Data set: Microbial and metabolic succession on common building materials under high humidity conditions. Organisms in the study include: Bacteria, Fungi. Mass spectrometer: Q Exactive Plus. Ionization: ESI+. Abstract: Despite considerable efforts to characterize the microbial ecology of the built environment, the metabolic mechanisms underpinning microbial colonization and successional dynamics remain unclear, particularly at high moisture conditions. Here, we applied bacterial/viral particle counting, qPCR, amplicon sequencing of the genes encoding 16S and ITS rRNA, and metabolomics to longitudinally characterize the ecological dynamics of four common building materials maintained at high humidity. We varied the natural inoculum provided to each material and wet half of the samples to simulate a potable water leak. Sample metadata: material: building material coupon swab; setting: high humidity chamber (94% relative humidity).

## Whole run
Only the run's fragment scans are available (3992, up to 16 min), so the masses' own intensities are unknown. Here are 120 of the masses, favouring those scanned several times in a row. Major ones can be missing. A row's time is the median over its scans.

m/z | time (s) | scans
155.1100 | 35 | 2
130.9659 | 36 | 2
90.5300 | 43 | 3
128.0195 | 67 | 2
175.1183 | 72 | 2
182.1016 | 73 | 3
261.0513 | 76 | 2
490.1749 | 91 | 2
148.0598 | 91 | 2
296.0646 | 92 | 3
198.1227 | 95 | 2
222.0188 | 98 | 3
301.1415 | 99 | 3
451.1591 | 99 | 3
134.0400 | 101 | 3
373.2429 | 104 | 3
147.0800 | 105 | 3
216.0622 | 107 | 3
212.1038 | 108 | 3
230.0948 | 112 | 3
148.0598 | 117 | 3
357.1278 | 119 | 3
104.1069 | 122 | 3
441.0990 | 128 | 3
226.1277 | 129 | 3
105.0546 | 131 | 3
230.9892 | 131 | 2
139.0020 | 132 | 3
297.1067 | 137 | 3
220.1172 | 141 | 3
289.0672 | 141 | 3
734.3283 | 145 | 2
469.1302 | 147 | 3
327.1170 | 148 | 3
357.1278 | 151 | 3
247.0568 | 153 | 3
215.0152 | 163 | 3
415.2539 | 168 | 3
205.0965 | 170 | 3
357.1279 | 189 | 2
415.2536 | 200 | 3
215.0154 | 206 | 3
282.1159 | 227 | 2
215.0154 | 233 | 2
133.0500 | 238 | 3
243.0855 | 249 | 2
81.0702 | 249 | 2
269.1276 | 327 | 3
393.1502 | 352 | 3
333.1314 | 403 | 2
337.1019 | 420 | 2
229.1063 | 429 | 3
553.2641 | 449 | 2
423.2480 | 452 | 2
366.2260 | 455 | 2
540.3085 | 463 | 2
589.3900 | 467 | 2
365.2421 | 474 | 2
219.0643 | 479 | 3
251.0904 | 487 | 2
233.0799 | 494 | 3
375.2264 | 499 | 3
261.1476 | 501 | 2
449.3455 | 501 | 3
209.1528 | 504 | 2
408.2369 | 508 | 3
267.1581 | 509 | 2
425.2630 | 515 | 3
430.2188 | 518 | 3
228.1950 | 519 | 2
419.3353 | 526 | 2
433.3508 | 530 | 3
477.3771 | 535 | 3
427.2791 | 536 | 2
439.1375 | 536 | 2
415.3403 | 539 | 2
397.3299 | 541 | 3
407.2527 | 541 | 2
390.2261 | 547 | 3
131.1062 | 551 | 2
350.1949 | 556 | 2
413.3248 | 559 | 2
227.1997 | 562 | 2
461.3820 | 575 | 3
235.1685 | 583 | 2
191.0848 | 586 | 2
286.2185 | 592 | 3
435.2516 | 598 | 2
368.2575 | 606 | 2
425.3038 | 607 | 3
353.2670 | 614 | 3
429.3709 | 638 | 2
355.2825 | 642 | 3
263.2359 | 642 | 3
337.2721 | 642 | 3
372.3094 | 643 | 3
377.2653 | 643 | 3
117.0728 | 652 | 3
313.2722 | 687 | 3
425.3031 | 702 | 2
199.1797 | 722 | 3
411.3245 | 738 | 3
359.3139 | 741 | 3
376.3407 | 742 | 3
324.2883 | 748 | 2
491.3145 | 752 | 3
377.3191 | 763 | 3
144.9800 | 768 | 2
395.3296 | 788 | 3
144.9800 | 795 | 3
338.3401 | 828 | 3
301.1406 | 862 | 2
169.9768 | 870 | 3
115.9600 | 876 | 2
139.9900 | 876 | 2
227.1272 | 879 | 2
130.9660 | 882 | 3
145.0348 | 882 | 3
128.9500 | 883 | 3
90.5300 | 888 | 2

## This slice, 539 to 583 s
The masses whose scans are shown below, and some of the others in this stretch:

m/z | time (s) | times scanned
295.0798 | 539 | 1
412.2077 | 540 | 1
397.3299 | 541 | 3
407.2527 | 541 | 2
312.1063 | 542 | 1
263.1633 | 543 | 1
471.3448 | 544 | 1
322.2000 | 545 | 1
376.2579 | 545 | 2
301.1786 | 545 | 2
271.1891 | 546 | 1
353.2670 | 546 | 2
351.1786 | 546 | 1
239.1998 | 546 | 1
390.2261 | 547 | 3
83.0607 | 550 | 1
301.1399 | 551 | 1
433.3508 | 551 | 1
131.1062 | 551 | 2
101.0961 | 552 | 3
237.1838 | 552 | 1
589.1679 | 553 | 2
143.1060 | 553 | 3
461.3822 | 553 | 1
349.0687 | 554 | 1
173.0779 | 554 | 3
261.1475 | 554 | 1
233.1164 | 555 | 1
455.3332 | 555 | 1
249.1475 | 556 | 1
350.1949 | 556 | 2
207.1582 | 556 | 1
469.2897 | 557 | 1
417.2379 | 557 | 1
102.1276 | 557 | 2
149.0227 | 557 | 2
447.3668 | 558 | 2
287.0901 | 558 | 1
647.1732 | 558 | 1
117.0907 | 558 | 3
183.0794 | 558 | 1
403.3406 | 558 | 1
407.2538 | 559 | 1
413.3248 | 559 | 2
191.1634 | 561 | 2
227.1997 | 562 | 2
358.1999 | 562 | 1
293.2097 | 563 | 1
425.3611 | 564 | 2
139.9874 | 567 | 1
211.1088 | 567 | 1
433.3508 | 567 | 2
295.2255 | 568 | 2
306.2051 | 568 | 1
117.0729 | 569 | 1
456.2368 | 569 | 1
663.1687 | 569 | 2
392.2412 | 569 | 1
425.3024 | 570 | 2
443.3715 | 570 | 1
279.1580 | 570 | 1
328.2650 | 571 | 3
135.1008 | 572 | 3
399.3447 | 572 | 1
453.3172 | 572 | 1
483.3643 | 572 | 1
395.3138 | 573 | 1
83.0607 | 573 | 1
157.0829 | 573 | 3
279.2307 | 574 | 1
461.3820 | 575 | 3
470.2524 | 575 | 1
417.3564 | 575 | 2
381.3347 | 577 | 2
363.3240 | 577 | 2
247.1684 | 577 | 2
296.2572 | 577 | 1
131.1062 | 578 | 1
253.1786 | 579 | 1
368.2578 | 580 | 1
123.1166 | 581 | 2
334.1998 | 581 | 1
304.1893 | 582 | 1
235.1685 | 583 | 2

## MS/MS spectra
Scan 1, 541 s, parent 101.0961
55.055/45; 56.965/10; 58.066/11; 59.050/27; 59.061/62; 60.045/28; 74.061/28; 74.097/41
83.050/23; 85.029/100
Ion formula probably C6H13O+. Some main peaks are unassigned, so the spectrum may be mixed.

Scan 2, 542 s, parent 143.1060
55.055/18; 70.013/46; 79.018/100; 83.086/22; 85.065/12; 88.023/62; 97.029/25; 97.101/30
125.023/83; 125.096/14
Ion C8H15O2+, likely [M+H]+ of C8H14O2; structure open. Some main peaks are unassigned, so the spectrum may be mixed.

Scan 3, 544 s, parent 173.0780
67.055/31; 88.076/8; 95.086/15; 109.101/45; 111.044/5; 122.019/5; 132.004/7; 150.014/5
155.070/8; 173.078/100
Ion formula probably C6H14NaO4+. This scan alone may not settle the call.

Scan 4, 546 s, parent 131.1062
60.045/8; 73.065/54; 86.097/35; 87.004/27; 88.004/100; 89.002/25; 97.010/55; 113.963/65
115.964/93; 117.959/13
Fragments with one fitting formula: 86.097 C5H12N+, 73.065 C4H9O+, 60.045 C2H6NO+. Often a marker: 86.097 (leucine or isoleucine immonium); isomers are possible.

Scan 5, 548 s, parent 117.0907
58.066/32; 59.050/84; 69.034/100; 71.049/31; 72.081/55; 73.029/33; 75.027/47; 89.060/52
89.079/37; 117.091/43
Ion formula probably C6H13O2+. Confidence 0.87.
Assigned peaks: m/z 117.091 C6H13O2+ precursor; m/z 89.060 C4H9O2+ (C2H4 lost); m/z 73.029 C3H5O2+ (C3H8 lost); m/z 71.049 C4H7O+ (C2H6O lost); m/z 69.034 C4H5O+; m/z 59.050 C3H7O+ (C3H6O lost)

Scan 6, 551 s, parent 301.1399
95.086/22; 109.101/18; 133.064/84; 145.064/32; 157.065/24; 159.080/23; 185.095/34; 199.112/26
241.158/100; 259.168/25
Ion formula probably C16H22NaO4+. This scan alone may not settle the call. Confidence 0.69.
Assigned peaks: m/z 199.112 C14H15O+; m/z 185.095 C13H13O+; m/z 159.080 C11H11O+; m/z 157.065 C11H9O+; m/z 145.064 C10H9O+; m/z 133.064 C9H9O+; m/z 109.101 C8H13+; m/z 95.086 C7H11+

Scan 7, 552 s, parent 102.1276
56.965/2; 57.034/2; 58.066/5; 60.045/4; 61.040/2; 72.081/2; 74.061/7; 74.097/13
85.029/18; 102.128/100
Ion C6H16N+, likely [M+H]+ of C6H15N; structure open.

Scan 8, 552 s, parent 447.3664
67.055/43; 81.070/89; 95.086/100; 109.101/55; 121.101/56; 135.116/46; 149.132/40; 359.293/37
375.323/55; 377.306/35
Ion formula probably C25H51O6+. Confidence 0.56.
Assigned peaks: m/z 377.306 C24H41O3+; m/z 359.293 C24H39O2+; m/z 149.132 C11H17+; m/z 135.116 C10H15+; m/z 121.101 C9H13+; m/z 109.101 C8H13+; m/z 95.086 C7H11+; m/z 81.070 C6H9+; m/z 67.055 C5H7+

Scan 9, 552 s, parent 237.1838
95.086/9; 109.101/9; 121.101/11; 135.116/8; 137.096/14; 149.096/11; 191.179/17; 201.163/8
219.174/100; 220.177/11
The ion is C15H25O2+. Confidence 1.00. Likely class: Prenol lipids.
Assigned peaks: m/z 219.174 C15H23O+ (H2O lost); m/z 201.163 C15H21+ (2 H2O lost); m/z 191.179 C14H23+ (CH2O2 lost); m/z 149.096 C10H13O+ (C5H12O lost); m/z 137.096 C9H13O+; m/z 135.116 C10H15+; m/z 121.101 C9H13+; m/z 109.101 C8H13+; m/z 95.086 C7H11+

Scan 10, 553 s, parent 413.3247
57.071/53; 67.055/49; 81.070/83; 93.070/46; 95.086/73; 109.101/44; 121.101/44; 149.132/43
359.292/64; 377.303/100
Ion C24H45O5+, likely [M+H]+ of C24H44O5; structure open. Confidence 0.70.
Assigned peaks: m/z 149.132 C11H17+; m/z 121.101 C9H13+; m/z 109.101 C8H13+; m/z 95.086 C7H11+; m/z 93.070 C7H9+; m/z 81.070 C6H9+; m/z 67.055 C5H7+; m/z 57.071 C4H9+

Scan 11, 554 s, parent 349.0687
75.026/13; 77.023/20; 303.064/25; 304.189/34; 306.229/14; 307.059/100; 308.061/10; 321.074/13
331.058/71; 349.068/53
Neutral losses: CO to 321.074, C2H2O to 307.059, CH2O2 to 303.064. Fragments with one fitting formula: 77.023 C2H5O3+.

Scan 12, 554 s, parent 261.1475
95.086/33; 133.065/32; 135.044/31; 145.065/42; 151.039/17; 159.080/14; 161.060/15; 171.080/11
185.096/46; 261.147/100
The ion is C16H21O3+. Confidence 0.98.
Possible structures (probability): 0.29 2-hydroxy-6-(8-oxononyl)benzoic acid, CC(=O)CCCCCCCc1cccc(O)c1C(=O)O as [M+H-H2O]+; 0.03 CC(=O)CCCCCC1Cc2ccccc2C(=O)O1 as [M+H]+ (in silico); 0.68 other
Assigned peaks: m/z 261.147 C16H21O3+ precursor; m/z 185.096 C13H13O+ (C3H8O2 lost); m/z 171.080 C12H11O+ (C4H10O2 lost); m/z 161.060 C10H9O2+; m/z 159.080 C11H11O+; m/z 151.039 C8H7O3+; m/z 145.065 C10H9O+; m/z 135.044 C8H7O2+; m/z 133.065 C9H9O+; m/z 95.086 C7H11+

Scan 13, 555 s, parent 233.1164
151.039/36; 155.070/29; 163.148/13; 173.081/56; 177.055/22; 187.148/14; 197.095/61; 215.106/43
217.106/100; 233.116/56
The ion is C14H17O3+. Confidence 0.95.
Assigned peaks: m/z 233.116 C14H17O3+ precursor; m/z 215.106 C14H15O2+ (H2O lost); m/z 197.095 C14H13O+ (2 H2O lost); m/z 177.055 C10H9O3+ (C4H8 lost); m/z 155.070 C8H11O3+ (C6H6 lost); m/z 151.039 C8H7O3+ (C6H10 lost)

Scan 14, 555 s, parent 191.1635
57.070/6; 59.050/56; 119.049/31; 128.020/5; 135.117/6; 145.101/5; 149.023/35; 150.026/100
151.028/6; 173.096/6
Ion formula probably C10H23O3+. Some main peaks are unassigned, so the spectrum may be mixed.

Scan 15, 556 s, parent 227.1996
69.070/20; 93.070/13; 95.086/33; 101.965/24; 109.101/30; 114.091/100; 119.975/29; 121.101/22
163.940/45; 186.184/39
Ion formula probably C14H27O2+. Some main peaks are unassigned, so the spectrum may be mixed.

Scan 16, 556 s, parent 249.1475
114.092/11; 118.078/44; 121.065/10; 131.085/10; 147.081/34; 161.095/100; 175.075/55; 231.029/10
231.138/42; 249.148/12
The ion is C15H21O3+. Confidence 1.00.
Assigned peaks: m/z 249.148 C15H21O3+ precursor; m/z 231.138 C15H19O2+ (H2O lost); m/z 175.075 C11H11O2+ (C4H10O lost); m/z 161.095 C11H13O+ (C4H8O2 lost); m/z 147.081 C10H11O+; m/z 131.085 C10H11+; m/z 121.065 C8H9O+; m/z 118.078 C9H10+•

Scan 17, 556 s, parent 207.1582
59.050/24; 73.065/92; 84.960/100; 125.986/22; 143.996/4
The ion is C10H23O4+. This scan alone may not settle the call.

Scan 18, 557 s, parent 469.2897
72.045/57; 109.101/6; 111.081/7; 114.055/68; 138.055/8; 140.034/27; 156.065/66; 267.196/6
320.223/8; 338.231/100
Ion formula probably C24H41N2O7+. Confidence 0.51.
Assigned peaks: m/z 267.196 C16H27O3+; m/z 156.065 C7H10NO3+; m/z 140.034 C6H6NO3+; m/z 138.055 C7H8NO2+; m/z 114.055 C5H8NO2+; m/z 111.081 C7H11O+; m/z 109.101 C8H13+; m/z 72.045 C3H6NO+

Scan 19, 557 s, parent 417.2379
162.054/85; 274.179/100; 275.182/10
Ion formula probably C23H38KO4+. Another ion of the same compound would help confirm this. Some main peaks are unassigned, so the spectrum may be mixed.

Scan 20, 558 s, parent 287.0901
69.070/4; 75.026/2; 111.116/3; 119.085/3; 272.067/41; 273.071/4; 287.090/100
Ion C16H15O5+, likely [M+H]+ of C16H14O5; structure open. Confidence 0.98.
Assigned peaks: m/z 287.090 C16H15O5+ precursor; m/z 272.067 C15H12O5+•; m/z 119.085 C9H11+; m/z 69.070 C5H9+

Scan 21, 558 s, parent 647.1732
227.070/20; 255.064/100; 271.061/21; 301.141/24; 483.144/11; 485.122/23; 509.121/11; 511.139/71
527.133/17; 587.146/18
Ion formula probably C34H31O13+. Confidence 0.51.
Assigned peaks: m/z 527.133 C30H23O9+; m/z 511.139 C30H23O8+; m/z 509.121 C30H21O8+; m/z 485.122 C28H21O8+; m/z 483.144 C29H23O7+; m/z 271.061 C15H11O5+; m/z 255.064 C15H11O4+; m/z 227.070 C14H11O3+

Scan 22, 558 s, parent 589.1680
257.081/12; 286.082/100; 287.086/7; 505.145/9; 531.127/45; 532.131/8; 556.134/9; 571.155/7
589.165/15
Ion C32H29O11+, likely [M+H]+ of C32H28O11; structure open. Confidence 0.99. Likely class: Naphthopyrans.
Possible structures for C32H28O11 [M+H]+ (probability): 0.07 Aurasperone E, COc1cc(OC)c2c(O)c3c(=O)cc(C)oc3c(-c3c(OC)cc4cc5c(c(O)c4c3OC)C(=O)CC(C)(O)O5)c2c1; 0.04 Rubasperone F, COc1cc(OC)c2c(O)c3c(=O)cc(C)oc3c(-c3c(OC)cc(OC)c4c(O)c5c(cc34)OC(C)(O)CC5=O)c2c1; 0.03 2-hydroxydihydronigerone, COc1cc(OC)c2c(O)c3c(c(-c4c5cc(OC)cc(OC)c5c(O)c5c(=O)cc(C)oc45)c2c1)OC(C)(O)CC3=O; 0.86 other
Assigned peaks: m/z 589.165 C32H29O11+ precursor; m/z 531.127 C29H23O10+ (C3H6O lost); m/z 286.082 C16H14O5+•; m/z 257.081 C15H13O4+

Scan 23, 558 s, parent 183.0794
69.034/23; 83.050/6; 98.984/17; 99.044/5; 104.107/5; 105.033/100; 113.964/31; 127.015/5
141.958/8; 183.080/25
[M+H]+ of C13H10O, probably Benzophenone, O=C(c1ccccc1)c1ccccc1. Confidence 0.79. Likely class: Benzene and substituted derivatives.
Possible structures for C13H10O [M+H]+ (probability): 0.79 Benzophenone, O=C(c1ccccc1)c1ccccc1; 0.04 1-phenylhepta-3,5-diyn-1-one, CC#CC#CCC(=O)c1ccccc1; 0.17 other
Assigned peaks: m/z 183.080 C13H11O+ precursor; m/z 105.033 C7H5O+ benzoyl; m/z 83.050 C5H7O+; m/z 69.034 C4H5O+

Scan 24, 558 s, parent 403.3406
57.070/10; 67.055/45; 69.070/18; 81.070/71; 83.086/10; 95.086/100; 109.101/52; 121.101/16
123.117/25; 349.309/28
Ion C23H47O5+, likely [M+H]+ of C23H46O5; structure open. Confidence 0.94. Likely class: Fatty Acyls.
Assigned peaks: m/z 349.309 C23H41O2+ (3 H2O lost); m/z 123.117 C9H15+; m/z 121.101 C9H13+; m/z 109.101 C8H13+; m/z 95.086 C7H11+; m/z 83.086 C6H11+; m/z 81.070 C6H9+; m/z 69.070 C5H9+; m/z 67.055 C5H7+; m/z 57.070 C4H9+

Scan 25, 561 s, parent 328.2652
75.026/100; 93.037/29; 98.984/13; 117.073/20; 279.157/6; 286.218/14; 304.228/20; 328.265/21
Candidate ion formulas, none certain: C19H38NOS+, score 0.11.

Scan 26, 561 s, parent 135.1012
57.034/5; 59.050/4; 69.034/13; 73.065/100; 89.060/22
[M+H]+ of C6H14O3, probably 2-(2-Ethoxyethoxy)ethanol, CCOCCOCCO. Confidence 0.77. Likely class: Organooxygen compounds.
Possible structures for C6H14O3 [M+H]+ (probability): 0.77 2-(2-Ethoxyethoxy)ethanol, CCOCCOCCO; 0.23 other
Assigned peaks: m/z 89.060 C4H9O2+ (C2H6O lost); m/z 73.065 C4H9O+ from *CCOCC; m/z 69.034 C4H5O+; m/z 59.050 C3H7O+ (C3H8O2 lost); m/z 57.034 C3H5O+

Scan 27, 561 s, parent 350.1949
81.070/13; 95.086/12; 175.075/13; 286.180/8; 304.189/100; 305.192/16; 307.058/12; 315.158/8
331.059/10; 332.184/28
Ion C19H28NO5+, likely [M+H]+ of C19H27NO5; structure open. Confidence 0.88.
Assigned peaks: m/z 315.158 C19H23O4+ (H2O + NH3 lost); m/z 304.189 C18H26NO3+ (CH2O2 lost); m/z 286.180 C18H24NO2+ (CH2O2 + H2O lost); m/z 175.075 C11H11O2+; m/z 95.086 C7H11+; m/z 81.070 C6H9+

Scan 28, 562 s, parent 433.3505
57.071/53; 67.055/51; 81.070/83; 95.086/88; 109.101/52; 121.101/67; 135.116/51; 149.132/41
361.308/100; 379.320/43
Neutral losses: 3 H2O to 379.320. Fragments with one fitting formula: 149.132 C11H17+, 135.116 C10H15+, 121.101 C9H13+, 109.101 C8H13+, 95.086 C7H11+, 81.070 C6H9+, 67.055 C5H7+, 57.071 C4H9+.

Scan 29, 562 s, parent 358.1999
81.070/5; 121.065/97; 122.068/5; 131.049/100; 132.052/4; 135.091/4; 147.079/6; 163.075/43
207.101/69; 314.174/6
The ion is C21H28NO4+. Confidence 1.00.
Assigned peaks: m/z 314.174 C19H24NO3+ (C2H4O lost); m/z 207.101 C12H15O3+; m/z 163.075 C10H11O2+; m/z 147.079 C10H11O+; m/z 131.049 C9H7O+; m/z 121.065 C8H9O+; m/z 81.070 C6H9+

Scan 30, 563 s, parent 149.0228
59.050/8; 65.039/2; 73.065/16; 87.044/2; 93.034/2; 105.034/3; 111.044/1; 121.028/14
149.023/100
The ion is C8H5O3+.

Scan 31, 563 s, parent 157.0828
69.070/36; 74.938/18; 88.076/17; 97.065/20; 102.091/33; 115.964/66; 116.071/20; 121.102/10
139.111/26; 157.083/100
The ion is C6H14NaO3+. Another ion of the same compound would help confirm this. Some main peaks are unassigned, so the spectrum may be mixed.

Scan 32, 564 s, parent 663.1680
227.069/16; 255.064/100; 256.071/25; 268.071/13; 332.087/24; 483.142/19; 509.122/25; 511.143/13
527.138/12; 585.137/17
Ion formula probably C34H31O14+. Confidence 0.70.
Possible structures for C34H30O14 [M+H]+ (probability): 0.22 Viriditoxin, COC(=O)CC1Cc2cc3c(-c4c(OC)cc(O)c5c(O)c6c(cc45)CC(CC(=O)OC)OC6=O)c(OC)cc(O)c3c(O)c2C(=O)O1; 0.78 other
Assigned peaks: m/z 585.137 C32H25O11+ (C2H6O3 lost); m/z 509.122 C30H21O8+; m/z 483.142 C29H23O7+; m/z 255.064 C15H11O4+

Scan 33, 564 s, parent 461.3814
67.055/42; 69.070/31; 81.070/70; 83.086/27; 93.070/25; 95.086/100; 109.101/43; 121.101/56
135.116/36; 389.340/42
Ion C26H53O6+, likely [M+H]+ of C26H52O6; structure open. Confidence 0.95.
Possible structures for C26H52O6 [M+H]+ (probability): 0.09 CCCCCCCCCC(O)C(O)CCC(O)C(O)CCCCCCCCCCC(=O)O (in silico); 0.05 2,16,17,21-tetrahydroxyhexacosanoic acid, CCCCCC(O)CCCC(O)C(O)CCCCCCCCCCCCCC(O)C(=O)O; 0.86 other
Assigned peaks: m/z 389.340 C26H45O2+; m/z 135.116 C10H15+; m/z 121.101 C9H13+; m/z 109.101 C8H13+; m/z 95.086 C7H11+; m/z 93.070 C7H9+; m/z 83.086 C6H11+; m/z 81.070 C6H9+; m/z 69.070 C5H9+; m/z 67.055 C5H7+

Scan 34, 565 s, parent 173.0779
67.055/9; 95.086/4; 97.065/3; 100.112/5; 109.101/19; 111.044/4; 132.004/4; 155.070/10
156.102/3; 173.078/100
Ion formula probably C6H14NaO4+. This scan alone may not settle the call.

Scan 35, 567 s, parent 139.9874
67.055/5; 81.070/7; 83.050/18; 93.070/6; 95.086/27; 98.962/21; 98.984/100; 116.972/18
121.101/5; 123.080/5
Not annotated.

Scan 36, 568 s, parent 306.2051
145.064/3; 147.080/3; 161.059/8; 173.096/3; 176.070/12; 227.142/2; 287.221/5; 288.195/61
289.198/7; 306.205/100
Ion C18H28NO3+, likely [M+H]+ of C18H27NO3; structure open. Confidence 0.85.
Assigned peaks: m/z 306.205 C18H28NO3+ precursor; m/z 288.195 C18H26NO2+ (H2O lost); m/z 227.142 C16H19O+; m/z 176.070 C10H10NO2+; m/z 173.096 C12H13O+; m/z 161.059 C10H9O2+; m/z 147.080 C10H11O+; m/z 145.064 C10H9O+

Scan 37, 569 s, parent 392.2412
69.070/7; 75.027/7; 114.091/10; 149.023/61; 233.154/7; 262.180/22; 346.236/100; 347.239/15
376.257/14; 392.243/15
Ion C22H34NO5+, likely [M+H]+ of C22H33NO5; structure open.

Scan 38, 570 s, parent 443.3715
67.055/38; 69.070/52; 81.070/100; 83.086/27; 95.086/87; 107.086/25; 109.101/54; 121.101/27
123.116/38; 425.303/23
Comes out with scan 33, and the two masses fit one molecule, C26H52O6, as [M+H]+ there and [M+H-H2O]+ here. That would make the ion C26H51O5+.
Assigned peaks: m/z 123.116 C9H15+; m/z 121.101 C9H13+; m/z 109.101 C8H13+; m/z 107.086 C8H11+; m/z 95.086 C7H11+; m/z 83.086 C6H11+; m/z 81.070 C6H9+; m/z 69.070 C5H9+; m/z 67.055 C5H7+

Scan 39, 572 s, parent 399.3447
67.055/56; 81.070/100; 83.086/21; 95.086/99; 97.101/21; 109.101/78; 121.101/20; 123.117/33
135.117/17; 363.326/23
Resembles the [M+H]+ spectrum of 8-hydroxy-8-(3-octyloxiran-2-yl)octanoic acid (CCCCCCCCC1OC1C(O)CCCCCCC(=O)O, m/z 315.2530); the precursor differs by +C6H12. Formula C24H46O4, [M+H]+. Likely change: C6H12 more (longer chain). The link is tentative.
Assigned peaks: m/z 363.326 C24H43O2+ (2 H2O lost); m/z 135.117 C10H15+; m/z 123.117 C9H15+; m/z 121.101 C9H13+; m/z 109.101 C8H13+; m/z 95.086 C7H11+; m/z 83.086 C6H11+; m/z 81.070 C6H9+; m/z 67.055 C5H7+

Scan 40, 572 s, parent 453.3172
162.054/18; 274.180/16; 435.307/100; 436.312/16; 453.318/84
Ion formula probably C24H46NaO6+. Confidence 0.76.
Assigned peaks: m/z 453.318 C24H46NaO6+ precursor; m/z 435.307 C24H44NaO5+ (H2O lost)

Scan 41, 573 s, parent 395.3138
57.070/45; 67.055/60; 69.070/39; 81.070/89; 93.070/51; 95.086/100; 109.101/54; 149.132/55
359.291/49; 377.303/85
The ion is C24H43O4+. Confidence 0.95.
Assigned peaks: m/z 149.132 C11H17+; m/z 109.101 C8H13+; m/z 95.086 C7H11+; m/z 93.070 C7H9+; m/z 81.070 C6H9+; m/z 69.070 C5H9+; m/z 67.055 C5H7+; m/z 57.070 C4H9+

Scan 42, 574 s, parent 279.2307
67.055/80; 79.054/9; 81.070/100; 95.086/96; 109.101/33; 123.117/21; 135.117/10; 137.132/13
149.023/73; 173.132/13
The ion is C18H31O2+. Confidence 1.00. Likely class: Fatty Acyls.
Assigned peaks: m/z 137.132 C10H17+; m/z 135.117 C10H15+; m/z 123.117 C9H15+; m/z 109.101 C8H13+; m/z 95.086 C7H11+; m/z 81.070 C6H9+; m/z 79.054 C6H7+; m/z 67.055 C5H7+

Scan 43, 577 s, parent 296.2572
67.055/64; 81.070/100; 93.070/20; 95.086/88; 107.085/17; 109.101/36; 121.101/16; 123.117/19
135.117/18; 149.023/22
Tentatively the lipid FA 16:3 ethyl ester (C18H30O2, [M+NH4]+). Confidence 0.51.
Assigned peaks: m/z 135.117 C10H15+; m/z 123.117 C9H15+; m/z 121.101 C9H13+; m/z 109.101 C8H13+; m/z 107.085 C8H11+; m/z 95.086 C7H11+; m/z 93.070 C7H9+; m/z 81.070 C6H9+; m/z 67.055 C5H7+

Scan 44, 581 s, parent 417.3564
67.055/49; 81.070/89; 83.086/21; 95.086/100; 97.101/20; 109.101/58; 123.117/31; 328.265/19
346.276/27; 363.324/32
Ion C24H49O5+, likely [M+H]+ of C24H48O5; structure open. Confidence 0.81.
Assigned peaks: m/z 123.117 C9H15+; m/z 109.101 C8H13+; m/z 97.101 C7H13+; m/z 95.086 C7H11+; m/z 83.086 C6H11+; m/z 81.070 C6H9+; m/z 67.055 C5H7+

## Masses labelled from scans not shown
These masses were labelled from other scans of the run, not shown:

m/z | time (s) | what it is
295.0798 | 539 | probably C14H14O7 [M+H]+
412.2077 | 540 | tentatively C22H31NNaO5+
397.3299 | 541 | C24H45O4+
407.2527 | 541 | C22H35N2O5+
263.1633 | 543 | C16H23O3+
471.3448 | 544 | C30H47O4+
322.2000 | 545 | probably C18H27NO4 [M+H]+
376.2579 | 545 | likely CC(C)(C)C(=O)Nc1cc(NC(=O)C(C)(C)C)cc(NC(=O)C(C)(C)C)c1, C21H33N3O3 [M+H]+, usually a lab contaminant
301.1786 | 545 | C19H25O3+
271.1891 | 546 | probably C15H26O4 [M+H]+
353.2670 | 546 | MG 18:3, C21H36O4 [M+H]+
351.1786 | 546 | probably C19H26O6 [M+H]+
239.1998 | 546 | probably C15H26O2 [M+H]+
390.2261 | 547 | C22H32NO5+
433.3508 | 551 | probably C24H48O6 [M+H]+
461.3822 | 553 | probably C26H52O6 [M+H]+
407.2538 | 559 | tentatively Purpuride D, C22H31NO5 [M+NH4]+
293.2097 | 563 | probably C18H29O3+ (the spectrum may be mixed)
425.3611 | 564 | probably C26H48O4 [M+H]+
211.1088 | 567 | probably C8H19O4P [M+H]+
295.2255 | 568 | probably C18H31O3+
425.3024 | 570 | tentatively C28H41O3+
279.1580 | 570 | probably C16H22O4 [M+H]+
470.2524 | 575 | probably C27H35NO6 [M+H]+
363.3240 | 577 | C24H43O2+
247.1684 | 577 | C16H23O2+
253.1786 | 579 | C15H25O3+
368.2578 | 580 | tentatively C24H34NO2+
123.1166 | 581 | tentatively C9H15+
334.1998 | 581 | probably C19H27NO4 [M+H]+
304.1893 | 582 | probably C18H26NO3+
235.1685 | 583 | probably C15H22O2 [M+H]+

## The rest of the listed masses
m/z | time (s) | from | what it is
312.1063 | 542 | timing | probably [M+NH4]+ of the molecule that gives 295.0798 (C14H14O7)
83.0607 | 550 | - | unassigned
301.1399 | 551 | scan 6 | tentatively C16H22NaO4+
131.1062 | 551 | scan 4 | unassigned
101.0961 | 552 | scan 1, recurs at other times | tentatively C6H13O+ (the spectrum may be mixed) (perhaps background, or a peak's tail)
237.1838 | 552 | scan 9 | C15H25O2+
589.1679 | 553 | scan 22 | probably C32H28O11 [M+H]+
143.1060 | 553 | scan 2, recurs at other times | probably C8H14O2 [M+H]+ (the spectrum may be mixed) (perhaps background, or a peak's tail)
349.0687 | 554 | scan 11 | unassigned
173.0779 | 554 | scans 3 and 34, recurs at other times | tentatively C6H14NaO4+ (perhaps background, or a peak's tail)
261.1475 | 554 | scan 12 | C16H21O3+
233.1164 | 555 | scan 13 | C14H17O3+
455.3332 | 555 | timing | probably [M+Na]+ of the molecule that gives 433.3508 (C24H48O6)
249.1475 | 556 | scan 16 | C15H21O3+
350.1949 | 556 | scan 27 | probably C19H27NO5 [M+H]+
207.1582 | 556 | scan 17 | probably C10H23O4+
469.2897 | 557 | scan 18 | tentatively C24H41N2O7+
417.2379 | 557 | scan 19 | tentatively C23H38KO4+ (the spectrum may be mixed)
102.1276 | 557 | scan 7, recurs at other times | probably C6H15N [M+H]+ (perhaps background, or a peak's tail)
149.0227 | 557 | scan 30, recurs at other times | probably C8H5O3+ (perhaps background, or a peak's tail)
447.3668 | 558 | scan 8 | tentatively C25H51O6+
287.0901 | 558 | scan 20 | probably C16H14O5 [M+H]+
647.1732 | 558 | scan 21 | tentatively C34H31O13+
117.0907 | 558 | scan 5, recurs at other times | tentatively C6H13O2+ (perhaps background, or a peak's tail)
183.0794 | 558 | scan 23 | likely Benzophenone, C13H10O [M+H]+, usually a lab contaminant
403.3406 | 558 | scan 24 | probably C23H46O5 [M+H]+
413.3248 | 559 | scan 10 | probably C24H44O5 [M+H]+
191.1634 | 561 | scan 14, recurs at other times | tentatively C10H23O3+ (the spectrum may be mixed) (perhaps background, or a peak's tail)
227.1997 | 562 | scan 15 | tentatively C14H27O2+ (the spectrum may be mixed)
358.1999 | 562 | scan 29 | C21H28NO4+
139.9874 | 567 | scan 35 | unassigned
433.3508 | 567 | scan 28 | unassigned
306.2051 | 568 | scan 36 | probably C18H27NO3 [M+H]+
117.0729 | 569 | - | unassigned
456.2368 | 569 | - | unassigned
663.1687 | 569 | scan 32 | tentatively C34H31O14+
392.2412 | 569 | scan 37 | probably C22H33NO5 [M+H]+
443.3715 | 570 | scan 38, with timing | probably [M+H-H2O]+ of the molecule that gives 461.3820 (C26H52O6)
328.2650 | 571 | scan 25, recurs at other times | unassigned (perhaps background, or a peak's tail)
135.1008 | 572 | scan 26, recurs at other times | likely 2-(2-Ethoxyethoxy)ethanol, C6H14O3 [M+H]+, usually a lab contaminant (perhaps background, or a peak's tail)
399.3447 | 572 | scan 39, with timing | probably [M+H-H2O]+ of the molecule that gives 417.3564 (C24H48O5)
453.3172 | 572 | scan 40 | tentatively C24H46NaO6+
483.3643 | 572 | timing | probably [M+Na]+ of the molecule that gives 461.3820 (C26H52O6)
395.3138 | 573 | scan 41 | C24H43O4+
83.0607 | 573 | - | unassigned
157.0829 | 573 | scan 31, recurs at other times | probably C6H14NaO3+ (the spectrum may be mixed) (perhaps background, or a peak's tail)
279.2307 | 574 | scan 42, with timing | probably [M+H]+ of the molecule that gives 296.2572 (tentatively FA 16:3 ethyl ester)
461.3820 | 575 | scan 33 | probably C26H52O6 [M+H]+
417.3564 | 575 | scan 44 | probably C24H48O5 [M+H]+
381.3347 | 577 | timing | probably [M+H-2H2O]+ of the molecule that gives 417.3564 (C24H48O5)
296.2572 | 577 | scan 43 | tentatively FA 16:3 ethyl ester, C18H30O2 [M+NH4]+
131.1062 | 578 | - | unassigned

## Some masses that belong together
- At 539 s, 2 masses probably come from one molecule, C14H14O7: 295.0798 [M+H]+ and 312.1063 [M+NH4]+.
- At 551 s, 2 masses probably come from one molecule, C24H48O6: 433.3508 [M+H]+ and 455.3332 [M+Na]+.
- At 575 s, 3 masses probably come from one molecule, C26H52O6: 461.3820 [M+H]+, 483.3643 [M+Na]+ and 443.3715 [M+H-H2O]+.
- At 575 s, 3 masses probably come from one molecule, C24H48O5: 417.3564 [M+H]+, 399.3447 [M+H-H2O]+ and 381.3347 [M+H-2H2O]+.
- At 577 s, 2 masses probably come from one molecule, tentatively FA 16:3 ethyl ester (C18H30O2): 296.2572 [M+NH4]+ and 279.2307 [M+H]+.